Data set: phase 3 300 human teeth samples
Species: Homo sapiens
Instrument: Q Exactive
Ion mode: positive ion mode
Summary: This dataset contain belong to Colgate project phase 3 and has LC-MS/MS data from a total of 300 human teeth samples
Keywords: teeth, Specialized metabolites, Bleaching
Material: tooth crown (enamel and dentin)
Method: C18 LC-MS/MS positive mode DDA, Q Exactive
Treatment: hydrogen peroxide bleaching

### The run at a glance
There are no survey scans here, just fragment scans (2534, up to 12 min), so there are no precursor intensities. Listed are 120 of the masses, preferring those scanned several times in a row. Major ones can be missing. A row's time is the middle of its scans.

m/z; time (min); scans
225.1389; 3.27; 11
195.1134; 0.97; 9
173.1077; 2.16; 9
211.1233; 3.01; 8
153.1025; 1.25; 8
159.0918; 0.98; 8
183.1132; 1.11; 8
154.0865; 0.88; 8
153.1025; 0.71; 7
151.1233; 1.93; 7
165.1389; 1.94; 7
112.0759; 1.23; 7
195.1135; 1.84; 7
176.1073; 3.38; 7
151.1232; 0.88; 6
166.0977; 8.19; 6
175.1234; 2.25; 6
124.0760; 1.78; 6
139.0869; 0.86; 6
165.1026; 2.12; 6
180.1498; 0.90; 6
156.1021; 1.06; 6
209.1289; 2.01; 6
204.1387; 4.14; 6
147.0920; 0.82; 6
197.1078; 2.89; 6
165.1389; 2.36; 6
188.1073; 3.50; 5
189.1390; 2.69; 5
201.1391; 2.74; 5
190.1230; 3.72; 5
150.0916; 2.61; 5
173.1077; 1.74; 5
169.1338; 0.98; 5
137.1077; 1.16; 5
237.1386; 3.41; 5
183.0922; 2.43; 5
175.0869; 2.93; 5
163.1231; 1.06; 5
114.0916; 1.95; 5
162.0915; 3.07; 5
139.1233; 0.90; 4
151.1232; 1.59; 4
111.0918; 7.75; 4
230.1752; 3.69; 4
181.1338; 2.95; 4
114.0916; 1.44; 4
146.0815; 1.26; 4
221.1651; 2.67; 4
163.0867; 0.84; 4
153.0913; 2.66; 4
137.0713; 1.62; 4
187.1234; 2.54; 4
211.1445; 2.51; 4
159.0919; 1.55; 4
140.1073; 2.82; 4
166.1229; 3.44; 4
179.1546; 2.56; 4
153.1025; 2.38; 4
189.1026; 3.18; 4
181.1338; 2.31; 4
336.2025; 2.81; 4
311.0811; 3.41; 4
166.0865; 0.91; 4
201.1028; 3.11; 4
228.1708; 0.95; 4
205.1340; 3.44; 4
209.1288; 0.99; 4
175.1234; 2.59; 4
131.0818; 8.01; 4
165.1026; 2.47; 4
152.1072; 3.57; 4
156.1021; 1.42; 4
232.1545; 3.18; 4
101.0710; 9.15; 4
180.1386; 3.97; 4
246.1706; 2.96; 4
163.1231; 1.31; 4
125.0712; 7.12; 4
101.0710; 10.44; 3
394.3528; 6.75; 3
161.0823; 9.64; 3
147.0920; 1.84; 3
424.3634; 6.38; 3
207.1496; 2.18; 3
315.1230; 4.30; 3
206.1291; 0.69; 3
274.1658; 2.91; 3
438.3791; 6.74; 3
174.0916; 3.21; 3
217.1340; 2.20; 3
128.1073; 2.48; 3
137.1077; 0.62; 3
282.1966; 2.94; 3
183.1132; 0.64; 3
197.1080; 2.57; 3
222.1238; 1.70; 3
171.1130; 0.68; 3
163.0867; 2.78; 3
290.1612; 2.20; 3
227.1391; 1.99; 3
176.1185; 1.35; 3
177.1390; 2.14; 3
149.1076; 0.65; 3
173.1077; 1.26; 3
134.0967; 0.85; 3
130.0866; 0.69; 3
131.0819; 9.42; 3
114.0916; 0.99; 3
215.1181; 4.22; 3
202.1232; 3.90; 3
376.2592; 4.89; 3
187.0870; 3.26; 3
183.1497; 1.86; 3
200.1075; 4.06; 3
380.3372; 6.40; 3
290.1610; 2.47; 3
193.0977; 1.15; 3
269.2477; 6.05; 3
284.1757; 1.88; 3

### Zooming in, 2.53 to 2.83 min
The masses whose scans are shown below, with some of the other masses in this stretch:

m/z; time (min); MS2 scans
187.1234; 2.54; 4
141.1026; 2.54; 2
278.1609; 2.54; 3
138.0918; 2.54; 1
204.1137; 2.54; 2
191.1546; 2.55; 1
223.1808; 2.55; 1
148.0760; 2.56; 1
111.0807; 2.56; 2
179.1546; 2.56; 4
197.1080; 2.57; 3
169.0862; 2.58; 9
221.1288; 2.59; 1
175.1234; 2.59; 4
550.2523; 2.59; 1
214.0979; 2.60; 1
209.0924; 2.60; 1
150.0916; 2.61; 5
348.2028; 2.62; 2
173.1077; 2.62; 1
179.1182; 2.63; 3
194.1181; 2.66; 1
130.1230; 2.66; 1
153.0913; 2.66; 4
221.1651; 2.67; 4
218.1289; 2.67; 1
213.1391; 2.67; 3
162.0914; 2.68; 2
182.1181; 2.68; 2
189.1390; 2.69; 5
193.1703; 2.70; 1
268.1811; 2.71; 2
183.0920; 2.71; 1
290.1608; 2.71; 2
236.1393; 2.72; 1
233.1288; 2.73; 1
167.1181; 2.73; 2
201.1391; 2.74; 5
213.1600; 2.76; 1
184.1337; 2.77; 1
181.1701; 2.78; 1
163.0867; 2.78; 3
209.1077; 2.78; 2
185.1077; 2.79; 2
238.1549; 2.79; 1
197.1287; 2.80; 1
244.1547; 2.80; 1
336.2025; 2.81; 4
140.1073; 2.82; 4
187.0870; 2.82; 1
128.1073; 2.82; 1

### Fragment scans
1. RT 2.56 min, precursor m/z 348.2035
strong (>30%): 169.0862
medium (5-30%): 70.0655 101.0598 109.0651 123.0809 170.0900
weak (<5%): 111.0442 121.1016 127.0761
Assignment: Ion C16H30NO7+, likely [M+NH4]+ of C16H26O7; structure open. Confidence 0.80.
Peak formulas, by exact mass:
- 169.0862: C9H13O3+
- 123.0809: C8H11O+
- 111.0442: C6H7O2+
- 109.0651: C7H9O+
- 101.0598: C5H9O2+

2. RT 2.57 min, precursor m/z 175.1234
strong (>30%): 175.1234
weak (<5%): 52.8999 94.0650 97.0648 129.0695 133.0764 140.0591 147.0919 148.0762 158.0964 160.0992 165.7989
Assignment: Ion C11H15N2+, likely [M+H]+ of C11H14N2; structure open. Confidence 0.76.
Peak formulas, by exact mass:
- 175.1234: C11H15N2+ (precursor)
- 160.0992: C10H12N2+•
- 158.0964: C11H12N+
- 147.0919: C9H11N2+
- 133.0764: C8H9N2+
- 129.0695: C10H9+
- 94.0650: C6H8N+
Structure candidates for C11H14N2 [M+H]+, most likely first:
- 3-methyl-5-(2,3,4,5-tetrahydropyridin-6-yl)pyridine, Cc1cncc(C2=NCCCC2)c1 10%
- 1,2,3,5,6,7-hexahydrodicyclopenta[b,e]pyridin-8-amine, Nc1c2c(nc3c1CCC3)CCC2 7%
- Cc1cc(N)ccc1N1C=CCC1 (in silico) 6%
- 5-methyl-2,3-bis(prop-2-enyl)pyrazine, C=CCc1ncc(C)nc1CC=C 5%
- none of these 72%

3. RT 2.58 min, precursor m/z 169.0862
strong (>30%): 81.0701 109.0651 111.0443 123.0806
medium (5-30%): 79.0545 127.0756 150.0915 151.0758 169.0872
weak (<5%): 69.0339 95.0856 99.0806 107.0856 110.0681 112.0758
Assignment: Ion formula C9H13O3+; adduct and structure open. Confidence 1.00.
Peak formulas, by exact mass:
- 169.0872: C9H13O3+ (precursor)
- 151.0758: C9H11O2+
- 127.0756: C7H11O2+
- 123.0806: C8H11O+
- 111.0443: C6H7O2+
- 109.0651: C7H9O+
- 99.0806: C6H11O+
- 81.0701: C6H9+
- 79.0545: C6H7+

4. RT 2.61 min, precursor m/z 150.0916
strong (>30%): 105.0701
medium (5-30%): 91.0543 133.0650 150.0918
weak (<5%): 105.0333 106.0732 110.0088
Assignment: Ion formula C9H12NO+; adduct and structure open. Confidence 1.00. Class: Benzene and substituted derivatives.
Peak formulas, by exact mass:
- 150.0918: C9H12NO+ (precursor)
- 133.0650: C9H9O+
- 105.0701: C8H9+
- 91.0543: C7H7+

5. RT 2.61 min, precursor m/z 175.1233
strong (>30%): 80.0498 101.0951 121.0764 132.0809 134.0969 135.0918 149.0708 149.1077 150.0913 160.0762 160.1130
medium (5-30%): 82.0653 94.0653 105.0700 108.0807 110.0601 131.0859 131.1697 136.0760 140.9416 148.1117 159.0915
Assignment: Ion formula C11H15N2+; adduct and structure open. Confidence 0.91.
Peak formulas, by exact mass:
- 159.0915: C10H11N2+
- 149.1077: C9H13N2+
- 148.1117: C10H14N+
- 135.0918: C8H11N2+
- 134.0969: C9H12N+
- 132.0809: C9H10N+
- 131.0859: C10H11+
- 121.0764: C7H9N2+
- 108.0807: C7H10N+
- 105.0700: C8H9+
- 94.0653: C6H8N+
- 82.0653: C5H8N+
- 80.0498: C5H6N+

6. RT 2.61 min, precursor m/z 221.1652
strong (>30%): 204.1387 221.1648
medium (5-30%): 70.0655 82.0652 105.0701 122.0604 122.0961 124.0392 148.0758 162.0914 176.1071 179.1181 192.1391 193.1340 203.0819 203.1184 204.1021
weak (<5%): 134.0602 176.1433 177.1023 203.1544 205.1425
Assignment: Ion C13H21N2O+, likely [M+H]+ of C13H20N2O; structure open. Confidence 0.87.
Peak formulas, by exact mass:
- 221.1648: C13H21N2O+ (precursor)
- 204.1387: C13H18NO+
- 203.1544: C13H19N2+
- 193.1340: C11H17N2O+
- 192.1391: C12H18NO+
- 179.1181: C10H15N2O+
- 177.1023: C10H13N2O+
- 176.1433: C12H18N+
- 176.1071: C11H14NO+
- 162.0914: C10H12NO+
- 148.0758: C9H10NO+
- 134.0602: C8H8NO+
- 122.0961: C8H12N+
- 122.0604: C7H8NO+
- 105.0701: C8H9+
- 82.0652: C5H8N+
- 70.0655: C4H8N+

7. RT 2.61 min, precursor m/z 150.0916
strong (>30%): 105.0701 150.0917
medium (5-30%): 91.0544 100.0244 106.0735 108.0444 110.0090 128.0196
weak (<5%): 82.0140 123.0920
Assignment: Ion formula C9H12NO+; adduct and structure open. Confidence 1.00. Class: Benzene and substituted derivatives.
Peak formulas, by exact mass:
- 150.0917: C9H12NO+ (precursor)
- 108.0444: C6H6NO+
- 105.0701: C8H9+
- 91.0544: C7H7+

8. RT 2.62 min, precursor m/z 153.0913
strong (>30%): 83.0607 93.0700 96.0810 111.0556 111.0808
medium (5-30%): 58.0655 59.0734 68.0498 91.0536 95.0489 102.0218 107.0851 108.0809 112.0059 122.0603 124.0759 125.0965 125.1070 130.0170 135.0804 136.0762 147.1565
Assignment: Ion formula C9H13O2+; adduct and structure open. Confidence 0.99.
Peak formulas, by exact mass:
- 135.0804: C9H11O+
- 125.0965: C8H13O+
- 111.0808: C7H11O+
- 107.0851: C8H11+
- 95.0489: C6H7O+
- 93.0700: C7H9+
- 91.0536: C7H7+

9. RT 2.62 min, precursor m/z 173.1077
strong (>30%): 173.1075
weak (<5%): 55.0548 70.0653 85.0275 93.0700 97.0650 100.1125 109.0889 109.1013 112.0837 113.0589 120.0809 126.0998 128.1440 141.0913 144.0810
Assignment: Ion formula probably C11H13N2+.

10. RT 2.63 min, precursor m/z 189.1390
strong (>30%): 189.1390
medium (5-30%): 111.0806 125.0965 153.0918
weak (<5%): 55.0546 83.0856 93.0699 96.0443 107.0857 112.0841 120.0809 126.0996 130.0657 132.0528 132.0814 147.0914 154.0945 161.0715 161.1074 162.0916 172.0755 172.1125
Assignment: Ion formula probably C12H17N2+. A better scan would help confirm this.

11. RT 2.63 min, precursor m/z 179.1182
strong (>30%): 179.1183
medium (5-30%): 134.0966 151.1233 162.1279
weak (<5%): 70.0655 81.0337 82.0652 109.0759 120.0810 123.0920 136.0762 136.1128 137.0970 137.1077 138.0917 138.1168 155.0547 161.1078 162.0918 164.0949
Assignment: Ion formula C10H15N2O+; adduct and structure open. Confidence 0.96.
Peak formulas, by exact mass:
- 179.1183: C10H15N2O+ (precursor)
- 164.0949: C9H12N2O+•
- 162.0918: C10H12NO+
- 161.1078: C10H13N2+
- 151.1233: C9H15N2+
- 138.0917: C8H12NO+
- 137.1077: C8H13N2+
- 137.0970: C9H13O+
- 136.1128: C9H14N+
- 136.0762: C8H10NO+
- 134.0966: C9H12N+
- 123.0920: C7H11N2+
- 120.0810: C8H10N+
- 109.0759: C6H9N2+
- 82.0652: C5H8N+
- 81.0337: C5H5O+
- 70.0655: C4H8N+

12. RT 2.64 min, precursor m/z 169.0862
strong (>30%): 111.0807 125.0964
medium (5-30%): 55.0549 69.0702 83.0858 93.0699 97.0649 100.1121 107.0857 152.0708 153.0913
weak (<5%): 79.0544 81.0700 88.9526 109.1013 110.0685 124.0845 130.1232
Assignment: Ion formula C9H13O3+; adduct and structure open. Confidence 1.00.
Peak formulas, by exact mass:
- 125.0964: C8H13O+
- 111.0807: C7H11O+
- 107.0857: C8H11+
- 97.0649: C6H9O+
- 93.0699: C7H9+
- 83.0858: C6H11+
- 81.0700: C6H9+
- 69.0702: C5H9+
- 55.0549: C4H7+

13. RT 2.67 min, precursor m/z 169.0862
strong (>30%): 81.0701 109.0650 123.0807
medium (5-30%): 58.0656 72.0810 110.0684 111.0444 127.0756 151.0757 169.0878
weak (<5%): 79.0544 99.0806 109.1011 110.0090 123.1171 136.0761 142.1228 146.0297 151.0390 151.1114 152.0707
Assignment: Ion formula C9H13O3+; adduct and structure open. Confidence 1.00.
Peak formulas, by exact mass:
- 169.0878: C9H13O3+ (precursor)
- 151.0757: C9H11O2+
- 127.0756: C7H11O2+
- 123.0807: C8H11O+
- 111.0444: C6H7O2+
- 109.0650: C7H9O+
- 81.0701: C6H9+
- 79.0544: C6H7+

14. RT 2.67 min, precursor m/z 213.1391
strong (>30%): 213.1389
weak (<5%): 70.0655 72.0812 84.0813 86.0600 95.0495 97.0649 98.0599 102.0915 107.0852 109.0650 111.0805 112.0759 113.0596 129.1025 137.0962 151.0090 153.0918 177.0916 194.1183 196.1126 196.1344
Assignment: Ion formula C14H17N2+; adduct and structure open. A better scan would help confirm this.

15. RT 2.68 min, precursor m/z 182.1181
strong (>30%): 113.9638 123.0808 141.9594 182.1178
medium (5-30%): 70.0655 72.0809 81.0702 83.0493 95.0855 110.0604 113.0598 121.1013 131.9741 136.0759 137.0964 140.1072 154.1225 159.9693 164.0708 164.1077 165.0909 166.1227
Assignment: Ion C10H16NO2+, likely [M+H]+ of C10H15NO2; structure open. Confidence 0.85.
Peak formulas, by exact mass:
- 182.1178: C10H16NO2+ (precursor)
- 165.0909: C10H13O2+
- 164.1077: C10H14NO+
- 154.1225: C9H16NO+
- 140.1072: C8H14NO+
- 137.0964: C9H13O+
- 136.0759: C8H10NO+
- 123.0808: C8H11O+
- 121.1013: C9H13+
- 113.0598: C6H9O2+
- 110.0604: C6H8NO+
- 95.0855: C7H11+
- 83.0493: C5H7O+
- 81.0702: C6H9+
- 72.0809: C4H10N+
- 70.0655: C4H8N+

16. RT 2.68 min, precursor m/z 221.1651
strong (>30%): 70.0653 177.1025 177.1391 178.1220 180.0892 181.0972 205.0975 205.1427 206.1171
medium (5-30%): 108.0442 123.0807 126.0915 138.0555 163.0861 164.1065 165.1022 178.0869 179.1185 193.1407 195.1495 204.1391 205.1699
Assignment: Ion formula C13H21N2O+; adduct and structure open. A better scan would help confirm this.

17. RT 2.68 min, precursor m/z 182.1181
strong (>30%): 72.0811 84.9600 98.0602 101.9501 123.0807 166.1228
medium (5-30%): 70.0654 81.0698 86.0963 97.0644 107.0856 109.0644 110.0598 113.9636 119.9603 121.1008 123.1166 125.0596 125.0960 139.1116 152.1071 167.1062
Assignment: Ion C10H16NO2+, likely [M+H]+ of C10H15NO2; structure open. Confidence 0.75.
Peak formulas, by exact mass:
- 152.1071: C9H14NO+
- 139.1116: C9H15O+
- 125.0960: C8H13O+
- 125.0596: C7H9O2+
- 123.1166: C9H15+
- 123.0807: C8H11O+
- 121.1008: C9H13+
- 110.0598: C6H8NO+
- 109.0644: C7H9O+
- 107.0856: C8H11+
- 98.0602: C5H8NO+
- 97.0644: C6H9O+
- 86.0963: C5H12N+
- 81.0698: C6H9+
- 72.0811: C4H10N+
- 70.0654: C4H8N+

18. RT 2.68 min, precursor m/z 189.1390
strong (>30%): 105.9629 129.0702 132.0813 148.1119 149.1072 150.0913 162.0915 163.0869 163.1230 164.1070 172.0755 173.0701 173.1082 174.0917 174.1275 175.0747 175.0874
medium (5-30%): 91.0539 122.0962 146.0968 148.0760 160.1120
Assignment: Ion formula probably C12H17N2+. Much of the strong signal is not assigned to this ion.

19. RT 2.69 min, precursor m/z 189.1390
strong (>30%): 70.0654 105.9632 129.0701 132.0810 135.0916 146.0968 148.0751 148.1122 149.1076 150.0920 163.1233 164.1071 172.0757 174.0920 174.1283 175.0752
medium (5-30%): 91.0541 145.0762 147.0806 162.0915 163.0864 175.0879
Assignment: Ion formula probably C12H17N2+.

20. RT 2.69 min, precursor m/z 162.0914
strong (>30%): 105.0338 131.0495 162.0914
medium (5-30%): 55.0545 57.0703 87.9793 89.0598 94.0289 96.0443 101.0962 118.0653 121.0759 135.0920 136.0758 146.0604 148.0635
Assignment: Ion C10H12NO+, likely [M+H]+ of C10H11NO; structure open. Confidence 0.82.
Peak formulas, by exact mass:
- 162.0914: C10H12NO+ (precursor)
- 146.0604: C9H8NO+
- 136.0758: C8H10NO+
- 131.0495: C9H7O+
- 118.0653: C8H8N+
- 105.0338: C7H5O+
- 96.0443: C5H6NO+
- 94.0289: C5H4NO+
- 57.0703: C4H9+
- 55.0545: C4H7+

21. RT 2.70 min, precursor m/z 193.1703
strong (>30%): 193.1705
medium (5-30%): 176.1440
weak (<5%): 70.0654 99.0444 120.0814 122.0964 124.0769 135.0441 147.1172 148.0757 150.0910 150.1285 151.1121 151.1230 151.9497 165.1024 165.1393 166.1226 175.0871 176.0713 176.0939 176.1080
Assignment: Ion formula probably C12H21N2+. The call may need more than this one scan.

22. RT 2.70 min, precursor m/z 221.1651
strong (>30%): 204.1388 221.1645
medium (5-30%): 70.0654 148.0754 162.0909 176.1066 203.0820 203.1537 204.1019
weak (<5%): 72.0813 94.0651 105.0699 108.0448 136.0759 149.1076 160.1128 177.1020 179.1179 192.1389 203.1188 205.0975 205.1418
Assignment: Ion C13H21N2O+, likely [M+H]+ of C13H20N2O; structure open. Confidence 0.84.
Peak formulas, by exact mass:
- 221.1645: C13H21N2O+ (precursor)
- 204.1388: C13H18NO+
- 203.1537: C13H19N2+
- 192.1389: C12H18NO+
- 179.1179: C10H15N2O+
- 177.1020: C10H13N2O+
- 176.1066: C11H14NO+
- 162.0909: C10H12NO+
- 160.1128: C11H14N+
- 149.1076: C9H13N2+
- 148.0754: C9H10NO+
- 136.0759: C8H10NO+
- 108.0448: C6H6NO+
- 105.0699: C8H9+
- 94.0651: C6H8N+
- 72.0813: C4H10N+
- 70.0654: C4H8N+

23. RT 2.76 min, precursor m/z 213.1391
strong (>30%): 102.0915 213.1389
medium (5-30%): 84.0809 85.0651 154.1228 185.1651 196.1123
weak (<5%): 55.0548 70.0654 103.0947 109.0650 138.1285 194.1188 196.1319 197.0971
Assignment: Ion formula C14H17N2+; adduct and structure open. A better scan would help confirm this.

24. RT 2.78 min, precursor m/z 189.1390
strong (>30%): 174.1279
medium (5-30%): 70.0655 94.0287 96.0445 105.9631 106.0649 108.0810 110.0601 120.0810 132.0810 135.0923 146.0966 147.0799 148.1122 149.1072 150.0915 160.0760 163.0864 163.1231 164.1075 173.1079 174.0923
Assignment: Ion formula probably C12H17N2+.

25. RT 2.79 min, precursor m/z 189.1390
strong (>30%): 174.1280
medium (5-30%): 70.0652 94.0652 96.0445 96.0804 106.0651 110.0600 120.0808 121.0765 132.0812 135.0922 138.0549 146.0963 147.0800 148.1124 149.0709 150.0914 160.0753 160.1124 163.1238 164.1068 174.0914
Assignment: Ion formula probably C12H17N2+.

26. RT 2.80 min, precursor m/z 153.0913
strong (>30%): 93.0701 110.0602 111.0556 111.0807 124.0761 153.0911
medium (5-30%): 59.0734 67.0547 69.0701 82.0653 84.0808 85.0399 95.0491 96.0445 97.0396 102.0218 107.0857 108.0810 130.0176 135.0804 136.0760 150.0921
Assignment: Neutral losses: H2O to 135.0804, C2H2O to 111.0807, CH2O2 to 107.0857, C2H4O2 to 93.0701. Low-mass fragments fit 135.0804 C9H11O+, 124.0761 C7H10NO+, 111.0807 C7H11O+, 111.0556 C5H7N2O+, 110.0602 C6H8NO+, 108.0810 C7H10N+, 107.0857 C8H11+, 97.0396 C4H5N2O+, 96.0445 C5H6NO+, 95.0491 C6H7O+, 93.0701 C7H9+, 85.0399 C3H5N2O+, 84.0808 C5H10N+, 82.0653 C5H8N+, 69.0701 C5H9+, 67.0547 C5H7+. Often a marker: 84.0808 (lysine or pipecolate immonium); isomers are possible. No formula scored well. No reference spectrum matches.

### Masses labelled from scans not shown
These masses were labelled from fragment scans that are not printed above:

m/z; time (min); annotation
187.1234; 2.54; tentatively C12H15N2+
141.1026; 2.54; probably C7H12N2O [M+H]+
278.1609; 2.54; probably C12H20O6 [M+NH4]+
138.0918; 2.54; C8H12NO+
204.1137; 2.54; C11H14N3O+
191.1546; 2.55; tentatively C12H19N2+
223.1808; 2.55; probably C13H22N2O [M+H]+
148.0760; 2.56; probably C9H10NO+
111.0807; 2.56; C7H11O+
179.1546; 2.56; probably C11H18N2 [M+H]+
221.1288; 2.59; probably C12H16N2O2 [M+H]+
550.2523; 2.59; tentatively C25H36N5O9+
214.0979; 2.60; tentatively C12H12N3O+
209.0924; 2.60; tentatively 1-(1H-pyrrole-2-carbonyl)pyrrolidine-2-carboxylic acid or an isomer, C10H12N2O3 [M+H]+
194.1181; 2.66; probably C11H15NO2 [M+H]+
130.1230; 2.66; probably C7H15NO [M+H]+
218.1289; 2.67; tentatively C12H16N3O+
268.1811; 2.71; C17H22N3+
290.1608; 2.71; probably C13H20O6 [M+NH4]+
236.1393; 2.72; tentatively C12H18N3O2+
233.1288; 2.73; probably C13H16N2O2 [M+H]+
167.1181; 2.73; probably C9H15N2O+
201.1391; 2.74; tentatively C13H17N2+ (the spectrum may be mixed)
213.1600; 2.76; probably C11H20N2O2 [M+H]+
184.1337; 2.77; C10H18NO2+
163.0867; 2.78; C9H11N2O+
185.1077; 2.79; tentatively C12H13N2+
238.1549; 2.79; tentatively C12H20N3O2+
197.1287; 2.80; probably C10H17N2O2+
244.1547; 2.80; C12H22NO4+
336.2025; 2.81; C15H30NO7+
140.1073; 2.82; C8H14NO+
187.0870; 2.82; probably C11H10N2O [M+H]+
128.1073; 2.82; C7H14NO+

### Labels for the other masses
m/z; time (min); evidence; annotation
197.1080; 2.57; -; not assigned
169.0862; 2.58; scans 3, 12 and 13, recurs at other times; C9H13O3+ (perhaps background, or a peak's tail)
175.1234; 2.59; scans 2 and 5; probably C11H14N2 [M+H]+
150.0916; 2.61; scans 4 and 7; C9H12NO+
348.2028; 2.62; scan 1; probably C16H26O7 [M+NH4]+
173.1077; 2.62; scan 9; tentatively C11H13N2+
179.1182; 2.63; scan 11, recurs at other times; C10H15N2O+ (perhaps background, or a peak's tail)
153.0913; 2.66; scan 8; C9H13O2+
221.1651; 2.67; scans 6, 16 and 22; probably C13H20N2O [M+H]+
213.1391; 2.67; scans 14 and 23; probably C14H17N2+
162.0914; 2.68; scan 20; probably C10H11NO [M+H]+
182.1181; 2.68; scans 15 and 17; probably C10H15NO2 [M+H]+
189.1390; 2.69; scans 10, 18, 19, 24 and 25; tentatively C12H17N2+
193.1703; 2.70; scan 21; tentatively C12H21N2+
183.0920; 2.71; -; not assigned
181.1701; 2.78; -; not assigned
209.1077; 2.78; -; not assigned